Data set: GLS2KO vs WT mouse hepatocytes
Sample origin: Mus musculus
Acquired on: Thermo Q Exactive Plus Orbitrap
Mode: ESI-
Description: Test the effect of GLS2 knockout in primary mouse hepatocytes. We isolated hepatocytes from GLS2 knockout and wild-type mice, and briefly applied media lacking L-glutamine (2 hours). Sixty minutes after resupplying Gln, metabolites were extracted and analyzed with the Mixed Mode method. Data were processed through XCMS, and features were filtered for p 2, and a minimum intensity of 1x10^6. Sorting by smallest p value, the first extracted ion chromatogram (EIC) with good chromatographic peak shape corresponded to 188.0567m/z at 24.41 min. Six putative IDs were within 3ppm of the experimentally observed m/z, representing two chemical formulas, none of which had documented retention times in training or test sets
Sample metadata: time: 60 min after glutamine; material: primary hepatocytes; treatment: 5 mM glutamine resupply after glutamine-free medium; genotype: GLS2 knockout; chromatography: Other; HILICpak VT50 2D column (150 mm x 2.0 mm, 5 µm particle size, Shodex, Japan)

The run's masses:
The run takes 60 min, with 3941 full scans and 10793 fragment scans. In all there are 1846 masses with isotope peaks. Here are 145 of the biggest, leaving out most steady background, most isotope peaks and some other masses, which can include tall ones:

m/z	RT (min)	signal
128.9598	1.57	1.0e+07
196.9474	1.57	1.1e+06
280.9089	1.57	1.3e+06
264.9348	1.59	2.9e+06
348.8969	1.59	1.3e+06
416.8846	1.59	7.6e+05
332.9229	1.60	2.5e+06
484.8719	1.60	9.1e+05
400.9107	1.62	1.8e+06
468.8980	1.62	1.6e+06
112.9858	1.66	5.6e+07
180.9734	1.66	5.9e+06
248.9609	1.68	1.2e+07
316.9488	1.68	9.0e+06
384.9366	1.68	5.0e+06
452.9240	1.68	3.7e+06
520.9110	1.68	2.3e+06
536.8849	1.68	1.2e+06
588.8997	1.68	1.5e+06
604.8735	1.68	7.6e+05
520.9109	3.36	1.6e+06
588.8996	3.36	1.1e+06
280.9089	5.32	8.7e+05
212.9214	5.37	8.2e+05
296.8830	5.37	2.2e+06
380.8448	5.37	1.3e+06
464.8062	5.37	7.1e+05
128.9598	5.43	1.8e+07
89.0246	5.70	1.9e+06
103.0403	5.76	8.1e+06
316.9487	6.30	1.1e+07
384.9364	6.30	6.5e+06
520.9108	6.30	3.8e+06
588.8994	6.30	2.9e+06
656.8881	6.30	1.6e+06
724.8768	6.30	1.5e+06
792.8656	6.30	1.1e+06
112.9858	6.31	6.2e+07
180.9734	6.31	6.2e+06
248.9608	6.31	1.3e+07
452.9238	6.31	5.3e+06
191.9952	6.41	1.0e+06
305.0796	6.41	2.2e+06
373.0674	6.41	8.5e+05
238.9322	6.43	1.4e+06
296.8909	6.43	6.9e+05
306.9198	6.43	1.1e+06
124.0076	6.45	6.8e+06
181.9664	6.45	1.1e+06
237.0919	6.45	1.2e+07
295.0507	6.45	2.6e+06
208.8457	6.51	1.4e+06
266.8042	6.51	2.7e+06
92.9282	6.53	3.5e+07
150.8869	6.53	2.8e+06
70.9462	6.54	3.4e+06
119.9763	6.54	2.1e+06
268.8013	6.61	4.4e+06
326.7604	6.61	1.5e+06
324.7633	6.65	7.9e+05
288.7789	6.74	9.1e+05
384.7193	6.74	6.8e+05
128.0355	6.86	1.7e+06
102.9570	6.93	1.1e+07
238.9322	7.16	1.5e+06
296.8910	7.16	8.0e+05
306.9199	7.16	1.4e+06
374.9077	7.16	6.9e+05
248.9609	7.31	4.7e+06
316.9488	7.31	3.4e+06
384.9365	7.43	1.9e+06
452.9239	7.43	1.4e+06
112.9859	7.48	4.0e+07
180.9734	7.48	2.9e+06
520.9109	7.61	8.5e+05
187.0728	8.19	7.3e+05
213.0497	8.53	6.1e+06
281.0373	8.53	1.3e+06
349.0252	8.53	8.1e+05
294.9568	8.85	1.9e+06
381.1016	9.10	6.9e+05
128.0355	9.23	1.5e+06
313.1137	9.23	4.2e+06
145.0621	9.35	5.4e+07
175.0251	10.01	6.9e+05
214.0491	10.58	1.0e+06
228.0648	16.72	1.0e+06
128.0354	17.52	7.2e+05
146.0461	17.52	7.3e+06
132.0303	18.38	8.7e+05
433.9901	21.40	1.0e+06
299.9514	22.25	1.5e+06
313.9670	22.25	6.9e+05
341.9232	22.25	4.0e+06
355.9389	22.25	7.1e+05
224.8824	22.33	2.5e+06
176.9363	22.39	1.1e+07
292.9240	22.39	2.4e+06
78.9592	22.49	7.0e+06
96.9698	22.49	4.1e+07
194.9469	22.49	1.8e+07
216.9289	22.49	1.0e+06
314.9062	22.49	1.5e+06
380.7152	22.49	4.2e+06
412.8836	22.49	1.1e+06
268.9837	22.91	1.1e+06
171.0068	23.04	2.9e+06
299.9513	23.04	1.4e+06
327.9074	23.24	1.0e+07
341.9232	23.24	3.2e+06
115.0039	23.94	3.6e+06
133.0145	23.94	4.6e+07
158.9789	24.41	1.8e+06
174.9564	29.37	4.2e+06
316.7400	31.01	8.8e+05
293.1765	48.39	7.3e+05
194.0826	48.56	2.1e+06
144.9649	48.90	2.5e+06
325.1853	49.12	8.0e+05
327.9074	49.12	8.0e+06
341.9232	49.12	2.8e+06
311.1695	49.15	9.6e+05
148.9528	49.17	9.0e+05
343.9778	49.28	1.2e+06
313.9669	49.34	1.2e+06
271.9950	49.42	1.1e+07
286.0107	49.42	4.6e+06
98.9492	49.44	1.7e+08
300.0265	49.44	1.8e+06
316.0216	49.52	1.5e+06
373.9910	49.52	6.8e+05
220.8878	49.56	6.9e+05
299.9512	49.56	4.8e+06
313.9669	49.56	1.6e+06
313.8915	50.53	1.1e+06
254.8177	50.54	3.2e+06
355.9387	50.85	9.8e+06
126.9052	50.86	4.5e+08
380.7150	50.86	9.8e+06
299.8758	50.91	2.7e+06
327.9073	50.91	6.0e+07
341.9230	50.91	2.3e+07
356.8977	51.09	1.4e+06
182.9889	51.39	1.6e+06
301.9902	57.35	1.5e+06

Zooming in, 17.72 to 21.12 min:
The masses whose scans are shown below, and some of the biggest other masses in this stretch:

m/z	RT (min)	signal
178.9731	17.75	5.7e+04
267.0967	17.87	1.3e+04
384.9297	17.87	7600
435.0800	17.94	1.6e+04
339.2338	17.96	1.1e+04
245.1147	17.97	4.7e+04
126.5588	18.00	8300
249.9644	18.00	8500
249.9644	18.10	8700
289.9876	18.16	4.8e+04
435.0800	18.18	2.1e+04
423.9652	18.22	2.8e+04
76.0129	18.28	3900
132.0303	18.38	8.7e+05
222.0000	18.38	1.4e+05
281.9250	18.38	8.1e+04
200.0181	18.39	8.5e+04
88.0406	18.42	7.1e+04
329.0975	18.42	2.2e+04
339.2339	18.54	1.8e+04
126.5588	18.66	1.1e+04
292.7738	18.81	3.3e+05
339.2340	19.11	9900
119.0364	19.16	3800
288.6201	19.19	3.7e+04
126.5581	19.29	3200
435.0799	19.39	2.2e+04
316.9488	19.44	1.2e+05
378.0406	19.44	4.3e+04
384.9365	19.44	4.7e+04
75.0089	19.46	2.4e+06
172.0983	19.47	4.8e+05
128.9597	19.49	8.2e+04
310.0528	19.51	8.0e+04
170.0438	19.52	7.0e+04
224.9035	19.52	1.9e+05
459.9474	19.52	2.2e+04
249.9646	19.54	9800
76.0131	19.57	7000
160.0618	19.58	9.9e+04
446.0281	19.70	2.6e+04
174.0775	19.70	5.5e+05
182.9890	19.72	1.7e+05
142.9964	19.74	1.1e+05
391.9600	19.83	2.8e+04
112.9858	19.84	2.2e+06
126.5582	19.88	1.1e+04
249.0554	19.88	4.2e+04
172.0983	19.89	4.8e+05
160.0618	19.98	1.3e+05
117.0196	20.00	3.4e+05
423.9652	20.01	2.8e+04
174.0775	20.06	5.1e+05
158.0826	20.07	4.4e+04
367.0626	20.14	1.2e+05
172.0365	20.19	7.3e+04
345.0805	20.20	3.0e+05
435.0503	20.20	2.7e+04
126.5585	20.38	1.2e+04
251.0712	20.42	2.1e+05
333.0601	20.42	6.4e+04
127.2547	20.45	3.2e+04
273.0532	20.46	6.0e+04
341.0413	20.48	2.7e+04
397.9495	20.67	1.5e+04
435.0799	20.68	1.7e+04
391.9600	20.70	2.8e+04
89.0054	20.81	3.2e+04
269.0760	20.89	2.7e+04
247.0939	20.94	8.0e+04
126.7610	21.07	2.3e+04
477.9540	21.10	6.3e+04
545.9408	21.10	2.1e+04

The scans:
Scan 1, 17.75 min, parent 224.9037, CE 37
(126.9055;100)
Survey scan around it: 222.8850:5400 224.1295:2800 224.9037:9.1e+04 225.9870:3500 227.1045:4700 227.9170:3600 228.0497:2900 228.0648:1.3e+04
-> Reads as inorganic or metal-containing ion.

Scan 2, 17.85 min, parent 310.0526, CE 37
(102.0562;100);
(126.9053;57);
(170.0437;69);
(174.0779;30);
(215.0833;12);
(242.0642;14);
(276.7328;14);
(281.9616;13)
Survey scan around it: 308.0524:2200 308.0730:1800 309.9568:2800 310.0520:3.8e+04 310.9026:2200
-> Unknown.

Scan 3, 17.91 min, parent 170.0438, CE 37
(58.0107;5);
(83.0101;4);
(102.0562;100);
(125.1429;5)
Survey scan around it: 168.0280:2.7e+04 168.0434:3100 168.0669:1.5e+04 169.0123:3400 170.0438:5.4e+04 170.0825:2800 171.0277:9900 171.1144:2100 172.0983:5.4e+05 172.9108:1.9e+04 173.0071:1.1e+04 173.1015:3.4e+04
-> Ion formula probably C5H9NNaO4-. Another ion of the same compound would help confirm this.
Annotated peaks:
- 102.0562 = C4H8NO2-

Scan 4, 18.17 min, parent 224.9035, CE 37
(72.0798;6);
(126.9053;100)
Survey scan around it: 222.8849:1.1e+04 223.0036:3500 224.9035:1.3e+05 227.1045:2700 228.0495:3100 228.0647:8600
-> Reads as inorganic or metal-containing ion.

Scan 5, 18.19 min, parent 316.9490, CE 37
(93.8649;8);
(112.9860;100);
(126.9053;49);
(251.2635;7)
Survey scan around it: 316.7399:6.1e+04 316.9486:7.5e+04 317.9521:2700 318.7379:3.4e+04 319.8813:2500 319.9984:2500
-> Reads as inorganic or metal-containing ion.

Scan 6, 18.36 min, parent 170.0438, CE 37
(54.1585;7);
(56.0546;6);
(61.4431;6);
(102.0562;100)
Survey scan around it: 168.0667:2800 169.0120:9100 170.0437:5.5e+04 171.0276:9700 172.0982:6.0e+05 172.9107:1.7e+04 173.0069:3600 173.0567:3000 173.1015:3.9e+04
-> Ion formula probably C5H9NNaO4-. Another ion of the same compound would help confirm this.
Annotated peaks:
- 102.0562 = C4H8NO2-

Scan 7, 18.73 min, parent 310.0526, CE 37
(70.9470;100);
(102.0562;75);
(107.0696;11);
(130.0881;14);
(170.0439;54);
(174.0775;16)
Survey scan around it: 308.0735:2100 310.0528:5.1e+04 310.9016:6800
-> No annotation.

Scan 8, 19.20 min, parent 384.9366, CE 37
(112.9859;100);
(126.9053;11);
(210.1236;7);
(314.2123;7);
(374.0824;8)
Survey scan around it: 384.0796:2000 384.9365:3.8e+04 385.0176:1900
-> Reads as inorganic or metal-containing ion.

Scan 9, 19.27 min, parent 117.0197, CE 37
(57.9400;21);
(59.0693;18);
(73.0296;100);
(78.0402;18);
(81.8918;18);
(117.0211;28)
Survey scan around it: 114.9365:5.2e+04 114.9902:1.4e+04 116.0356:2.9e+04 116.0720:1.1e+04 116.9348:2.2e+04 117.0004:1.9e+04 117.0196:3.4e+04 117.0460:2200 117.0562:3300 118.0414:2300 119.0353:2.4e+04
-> Likely formula C4H6O4 ([M-H]-, ion C4H5O4-).
Chance of each structure for C4H6O4 [M-H]-:
- Succinic acid, O=C(O)CCC(=O)O 0.37
- none of these 0.63
Annotated peaks:
- 73.0296 = C3H5O2-

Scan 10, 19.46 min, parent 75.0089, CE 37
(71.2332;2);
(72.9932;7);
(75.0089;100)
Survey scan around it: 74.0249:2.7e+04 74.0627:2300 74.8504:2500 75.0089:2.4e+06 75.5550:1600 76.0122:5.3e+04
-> Ion formula C2H3O3-; adduct and structure open. Possibly formed in the source.

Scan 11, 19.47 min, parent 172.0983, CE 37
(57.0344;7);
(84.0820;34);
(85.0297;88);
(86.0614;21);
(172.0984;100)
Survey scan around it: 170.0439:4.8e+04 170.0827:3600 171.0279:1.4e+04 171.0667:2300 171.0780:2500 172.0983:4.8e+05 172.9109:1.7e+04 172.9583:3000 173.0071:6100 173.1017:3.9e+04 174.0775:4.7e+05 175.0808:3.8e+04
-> Ion formula C8H14NO3-; adduct and structure open.
Annotated peaks:
- 172.0984 = C8H14NO3- precursor
- 86.0614 = C4H8NO-
- 85.0297 = C4H5O2-
- 84.0820 = C5H10N-
- 57.0344 = C3H5O-

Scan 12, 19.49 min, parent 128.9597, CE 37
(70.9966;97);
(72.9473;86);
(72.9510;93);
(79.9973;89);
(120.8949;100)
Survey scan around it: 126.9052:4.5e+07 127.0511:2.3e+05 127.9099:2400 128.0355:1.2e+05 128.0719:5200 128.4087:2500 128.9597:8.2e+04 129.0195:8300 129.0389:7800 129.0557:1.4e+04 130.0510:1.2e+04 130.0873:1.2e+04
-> Reads as inorganic or metal-containing ion.

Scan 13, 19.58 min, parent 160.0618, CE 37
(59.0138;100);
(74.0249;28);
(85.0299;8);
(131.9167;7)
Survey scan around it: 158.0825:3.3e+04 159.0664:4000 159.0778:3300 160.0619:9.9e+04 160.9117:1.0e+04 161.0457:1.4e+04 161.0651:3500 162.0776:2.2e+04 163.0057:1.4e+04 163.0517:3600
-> Ion formula C6H10NO4-; adduct and structure open.
Annotated peaks:
- 85.0299 = C4H5O2-
- 74.0249 = C2H4NO2-
- 59.0138 = C2H3O2-

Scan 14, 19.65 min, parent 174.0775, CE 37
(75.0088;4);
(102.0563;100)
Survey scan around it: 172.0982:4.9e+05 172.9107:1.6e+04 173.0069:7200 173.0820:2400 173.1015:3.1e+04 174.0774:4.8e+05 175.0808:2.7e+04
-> Likely formula C7H13NO4 ([M-H]-, ion C7H12NO4-).
Annotated peaks:
- 102.0563 = C4H8NO2-
- 75.0088 = C2H3O3-

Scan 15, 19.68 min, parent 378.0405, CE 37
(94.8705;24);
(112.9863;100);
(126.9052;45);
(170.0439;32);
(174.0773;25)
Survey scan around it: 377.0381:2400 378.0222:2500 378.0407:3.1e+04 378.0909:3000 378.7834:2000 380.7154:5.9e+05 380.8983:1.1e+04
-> Reads as inorganic or metal-containing ion.

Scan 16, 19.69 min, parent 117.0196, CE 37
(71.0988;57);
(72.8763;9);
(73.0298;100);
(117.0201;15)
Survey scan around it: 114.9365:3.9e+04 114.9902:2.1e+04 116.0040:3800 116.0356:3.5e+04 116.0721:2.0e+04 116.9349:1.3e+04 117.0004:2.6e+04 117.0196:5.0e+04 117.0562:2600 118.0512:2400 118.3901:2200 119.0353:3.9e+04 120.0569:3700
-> Likely formula C4H6O4 ([M-H]-, ion C4H5O4-).
Chance of each structure for C4H6O4 [M-H]-:
- Succinic acid, O=C(O)CCC(=O)O 0.37
- 2-(2-hydroxyoxiran-2-yl)acetic acid, O=C(O)CC1(O)CO1 0.07
- Methylmalonic acid, CC(C(=O)O)C(=O)O 0.05
- none of these 0.51
Annotated peaks:
- 117.0201 = C4H5O4- precursor
- 73.0298 = C3H5O2-

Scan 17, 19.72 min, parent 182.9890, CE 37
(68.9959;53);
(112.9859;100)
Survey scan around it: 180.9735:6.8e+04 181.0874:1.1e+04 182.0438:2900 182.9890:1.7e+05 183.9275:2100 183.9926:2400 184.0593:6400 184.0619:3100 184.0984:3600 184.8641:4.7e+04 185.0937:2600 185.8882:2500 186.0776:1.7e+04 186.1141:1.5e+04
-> Ion formula C3HF6O2-; adduct and structure open.
Annotated peaks:
- 112.9859 = C2F3O2-
- 68.9959 = CF3-

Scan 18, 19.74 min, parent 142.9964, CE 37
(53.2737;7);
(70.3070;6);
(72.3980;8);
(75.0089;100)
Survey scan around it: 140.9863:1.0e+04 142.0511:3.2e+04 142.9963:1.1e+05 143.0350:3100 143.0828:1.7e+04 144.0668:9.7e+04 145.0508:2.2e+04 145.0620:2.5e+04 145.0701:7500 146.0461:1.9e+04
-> [M-H+HCOONa]- of C2H4O3; best candidate, uncertain: Glycolic acid, O=C(O)CO. Another ion of the same compound would help confirm this.
Annotated peaks:
- 75.0089 = C2H3O3-

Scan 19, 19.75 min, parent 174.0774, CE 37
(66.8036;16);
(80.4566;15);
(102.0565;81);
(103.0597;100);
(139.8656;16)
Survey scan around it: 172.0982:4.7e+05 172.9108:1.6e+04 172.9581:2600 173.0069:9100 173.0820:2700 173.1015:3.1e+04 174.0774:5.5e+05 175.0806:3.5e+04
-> Likely formula C7H13NO4 ([M-H]-, ion C7H12NO4-). Much of the strong signal is not assigned to this ion.

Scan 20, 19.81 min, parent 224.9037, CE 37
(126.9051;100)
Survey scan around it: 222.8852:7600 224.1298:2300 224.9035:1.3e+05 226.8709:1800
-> Reads as inorganic or metal-containing ion.

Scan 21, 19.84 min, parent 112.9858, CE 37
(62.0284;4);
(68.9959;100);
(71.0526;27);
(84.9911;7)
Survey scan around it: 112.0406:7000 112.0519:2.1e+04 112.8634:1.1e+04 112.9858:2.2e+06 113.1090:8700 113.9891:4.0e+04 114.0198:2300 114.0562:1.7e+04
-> Likely formula C2HF3O2 ([M-H]-, ion C2F3O2-). Likely class: Carboxylic acids and derivatives.
Chance of each structure for C2HF3O2 [M-H]-:
- Trifluoroacetic acid, O=C(O)C(F)(F)F 0.48
- 2,2-difluoro-2-hydroxyacetyl fluoride, O=C(F)C(O)(F)F 0.16
- none of these 0.36
Annotated peaks:
- 84.9911 = CF3O-
- 68.9959 = CF3-

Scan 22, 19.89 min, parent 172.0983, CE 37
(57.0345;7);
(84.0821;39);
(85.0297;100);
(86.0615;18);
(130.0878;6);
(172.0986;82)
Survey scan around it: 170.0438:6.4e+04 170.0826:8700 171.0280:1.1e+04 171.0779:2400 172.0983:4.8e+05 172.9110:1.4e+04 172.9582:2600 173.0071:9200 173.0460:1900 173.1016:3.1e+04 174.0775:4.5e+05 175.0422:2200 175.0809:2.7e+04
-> Likely formula C8H15NO3 ([M-H]-, ion C8H14NO3-).
Chance of each structure for C8H15NO3 [M-H]-:
- CC(C)(C(=O)O)N1CCOCC1 0.33
- none of these 0.67
Annotated peaks:
- 172.0986 = C8H14NO3- precursor
- 130.0878 = C6H12NO2-
- 86.0615 = C4H8NO-
- 85.0297 = C4H5O2-
- 84.0821 = C5H10N-
- 57.0345 = C3H5O-

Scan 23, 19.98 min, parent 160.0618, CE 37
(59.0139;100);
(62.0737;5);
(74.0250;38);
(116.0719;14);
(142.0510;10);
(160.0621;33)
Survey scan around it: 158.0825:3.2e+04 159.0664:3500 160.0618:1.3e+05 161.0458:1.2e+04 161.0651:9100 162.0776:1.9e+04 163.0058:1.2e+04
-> Ion formula C6H10NO4-; adduct and structure open.
Annotated peaks:
- 160.0621 = C6H10NO4- precursor
- 142.0510 = C6H8NO3-
- 116.0719 = C5H10NO2-
- 74.0250 = C2H4NO2-
- 59.0139 = C2H3O2-

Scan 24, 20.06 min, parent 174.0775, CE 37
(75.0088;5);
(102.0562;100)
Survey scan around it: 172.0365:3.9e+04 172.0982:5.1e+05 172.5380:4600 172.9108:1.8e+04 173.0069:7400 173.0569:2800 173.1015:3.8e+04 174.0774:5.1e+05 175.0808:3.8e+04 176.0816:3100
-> Likely formula C7H13NO4 ([M-H]-, ion C7H12NO4-). Likely class: Carboxylic acids and derivatives.
Annotated peaks:
- 102.0562 = C4H8NO2-
- 75.0088 = C2H3O3-

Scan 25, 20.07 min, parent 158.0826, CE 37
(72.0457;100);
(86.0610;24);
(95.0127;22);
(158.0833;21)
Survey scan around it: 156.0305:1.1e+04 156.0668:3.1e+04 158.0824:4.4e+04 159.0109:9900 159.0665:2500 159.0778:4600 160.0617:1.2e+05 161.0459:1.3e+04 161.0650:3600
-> Likely formula C7H13NO3 ([M-H]-, ion C7H12NO3-).
Annotated peaks:
- 158.0833 = C7H12NO3- precursor
- 86.0610 = C4H8NO-
- 72.0457 = C3H6NO-

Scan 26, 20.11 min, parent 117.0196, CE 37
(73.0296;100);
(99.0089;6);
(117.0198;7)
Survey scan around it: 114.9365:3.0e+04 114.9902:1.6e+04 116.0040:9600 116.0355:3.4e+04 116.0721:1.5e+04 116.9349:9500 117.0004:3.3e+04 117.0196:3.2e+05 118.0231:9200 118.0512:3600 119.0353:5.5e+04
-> Likely formula C4H6O4 ([M-H]-, ion C4H5O4-).
Chance of each structure for C4H6O4 [M-H]-:
- Succinic acid, O=C(O)CCC(=O)O 0.36
- none of these 0.64
Annotated peaks:
- 117.0198 = C4H5O4- precursor
- 99.0089 = C4H3O3-
- 73.0296 = C3H5O2-

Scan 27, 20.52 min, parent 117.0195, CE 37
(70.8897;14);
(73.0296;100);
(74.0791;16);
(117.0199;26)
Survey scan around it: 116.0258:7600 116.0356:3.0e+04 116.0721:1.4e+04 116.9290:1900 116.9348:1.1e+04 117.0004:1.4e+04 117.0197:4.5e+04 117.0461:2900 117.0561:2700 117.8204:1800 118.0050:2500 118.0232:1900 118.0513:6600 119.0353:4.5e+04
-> Likely formula C4H6O4 ([M-H]-, ion C4H5O4-).
Chance of each structure for C4H6O4 [M-H]-:
- Succinic acid, O=C(O)CCC(=O)O 0.37
- 2-(2-hydroxyoxiran-2-yl)acetic acid, O=C(O)CC1(O)CO1 0.07
- CC(O)C(=O)C(=O)O 0.05
- none of these 0.51
Annotated peaks:
- 117.0199 = C4H5O4- precursor
- 73.0296 = C3H5O2-

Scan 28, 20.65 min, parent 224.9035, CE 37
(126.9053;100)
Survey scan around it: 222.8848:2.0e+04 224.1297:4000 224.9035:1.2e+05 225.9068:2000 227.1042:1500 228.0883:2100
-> Reads as inorganic or metal-containing ion.

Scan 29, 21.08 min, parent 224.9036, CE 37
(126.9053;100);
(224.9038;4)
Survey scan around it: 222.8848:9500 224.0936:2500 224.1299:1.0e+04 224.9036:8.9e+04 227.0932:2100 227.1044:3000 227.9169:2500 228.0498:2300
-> Reads as inorganic or metal-containing ion.

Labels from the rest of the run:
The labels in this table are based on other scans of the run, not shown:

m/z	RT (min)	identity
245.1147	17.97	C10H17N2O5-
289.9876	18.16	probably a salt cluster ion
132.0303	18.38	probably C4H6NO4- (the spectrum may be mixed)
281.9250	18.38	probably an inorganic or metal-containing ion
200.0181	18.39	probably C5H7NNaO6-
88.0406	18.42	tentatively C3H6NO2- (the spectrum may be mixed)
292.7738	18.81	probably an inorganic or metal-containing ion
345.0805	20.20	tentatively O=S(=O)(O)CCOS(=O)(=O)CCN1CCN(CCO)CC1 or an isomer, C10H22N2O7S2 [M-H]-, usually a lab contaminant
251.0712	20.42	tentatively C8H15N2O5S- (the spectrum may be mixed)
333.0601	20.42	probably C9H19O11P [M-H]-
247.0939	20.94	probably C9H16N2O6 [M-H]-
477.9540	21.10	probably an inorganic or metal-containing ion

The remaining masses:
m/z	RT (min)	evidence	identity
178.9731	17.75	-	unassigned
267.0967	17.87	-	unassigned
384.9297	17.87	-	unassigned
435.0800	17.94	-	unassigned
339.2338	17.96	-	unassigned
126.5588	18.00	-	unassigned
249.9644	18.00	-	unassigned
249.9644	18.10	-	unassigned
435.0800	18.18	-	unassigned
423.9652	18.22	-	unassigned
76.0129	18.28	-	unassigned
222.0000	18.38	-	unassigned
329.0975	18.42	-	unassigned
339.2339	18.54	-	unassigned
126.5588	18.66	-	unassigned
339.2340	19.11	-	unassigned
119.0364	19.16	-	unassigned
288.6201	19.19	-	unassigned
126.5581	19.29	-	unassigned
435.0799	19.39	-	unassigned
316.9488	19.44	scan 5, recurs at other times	probably an inorganic or metal-containing ion (perhaps background, or a peak's tail)
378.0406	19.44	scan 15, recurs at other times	probably an inorganic or metal-containing ion (perhaps background, or a peak's tail)
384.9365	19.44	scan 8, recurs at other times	probably an inorganic or metal-containing ion (perhaps background, or a peak's tail)
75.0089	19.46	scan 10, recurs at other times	probably C2H3O3- (perhaps background, or a peak's tail)
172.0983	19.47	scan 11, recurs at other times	C8H14NO3- (perhaps background, or a peak's tail)
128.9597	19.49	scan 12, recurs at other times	probably an inorganic or metal-containing ion (perhaps background, or a peak's tail)
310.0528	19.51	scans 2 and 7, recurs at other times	unassigned (perhaps background, or a peak's tail)
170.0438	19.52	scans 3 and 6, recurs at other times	tentatively C5H9NNaO4- (perhaps background, or a peak's tail)
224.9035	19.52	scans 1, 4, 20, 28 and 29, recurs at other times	probably an inorganic or metal-containing ion (perhaps background, or a peak's tail)
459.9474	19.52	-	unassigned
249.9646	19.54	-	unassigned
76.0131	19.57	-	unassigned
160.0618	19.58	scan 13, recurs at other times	C6H10NO4- (perhaps background, or a peak's tail)
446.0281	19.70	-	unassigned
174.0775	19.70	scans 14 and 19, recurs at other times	probably C7H13NO4 [M-H]- (perhaps background, or a peak's tail)
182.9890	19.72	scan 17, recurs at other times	C3HF6O2- (perhaps background, or a peak's tail)
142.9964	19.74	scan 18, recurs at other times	tentatively Glycolic acid, C2H4O3 [M-H+HCOONa]- (perhaps background, or a peak's tail)
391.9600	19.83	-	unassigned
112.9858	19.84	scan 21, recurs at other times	probably C2HF3O2 [M-H]- (perhaps background, or a peak's tail)
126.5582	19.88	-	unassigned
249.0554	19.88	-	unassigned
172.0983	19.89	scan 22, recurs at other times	probably C8H15NO3 [M-H]- (perhaps background, or a peak's tail)
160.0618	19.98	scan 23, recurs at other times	C6H10NO4- (perhaps background, or a peak's tail)
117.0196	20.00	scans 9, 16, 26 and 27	probably C4H6O4 [M-H]-
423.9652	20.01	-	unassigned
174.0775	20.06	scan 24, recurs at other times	probably C7H13NO4 [M-H]- (perhaps background, or a peak's tail)
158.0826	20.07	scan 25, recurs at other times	probably C7H13NO3 [M-H]- (perhaps background, or a peak's tail)
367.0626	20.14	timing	probably [M+Na-2H]- of the molecule that gives 345.0805 (tentatively O=S(=O)(O)CCOS(=O)(=O)CCN1CCN(CCO)CC1 or an isomer), usually a lab contaminant
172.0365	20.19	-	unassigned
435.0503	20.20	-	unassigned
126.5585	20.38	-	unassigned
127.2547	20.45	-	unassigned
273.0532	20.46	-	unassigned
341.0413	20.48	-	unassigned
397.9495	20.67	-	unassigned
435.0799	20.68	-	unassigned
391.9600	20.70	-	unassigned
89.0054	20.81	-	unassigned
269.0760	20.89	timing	probably [M+Na-2H]- of the molecule that gives 247.0939 (C9H16N2O6)
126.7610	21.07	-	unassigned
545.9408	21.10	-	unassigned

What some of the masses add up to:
- At 20.20 min, 2 masses probably come from one molecule, tentatively O=S(=O)(O)CCOS(=O)(=O)CCN1CCN(CCO)CC1 or an isomer (C10H22N2O7S2), usually a lab contaminant: 345.0805 [M-H]- and 367.0626 [M+Na-2H]-.
- At 20.94 min, 2 masses probably come from one molecule, C9H16N2O6: 247.0939 [M-H]- and 269.0760 [M+Na-2H]-.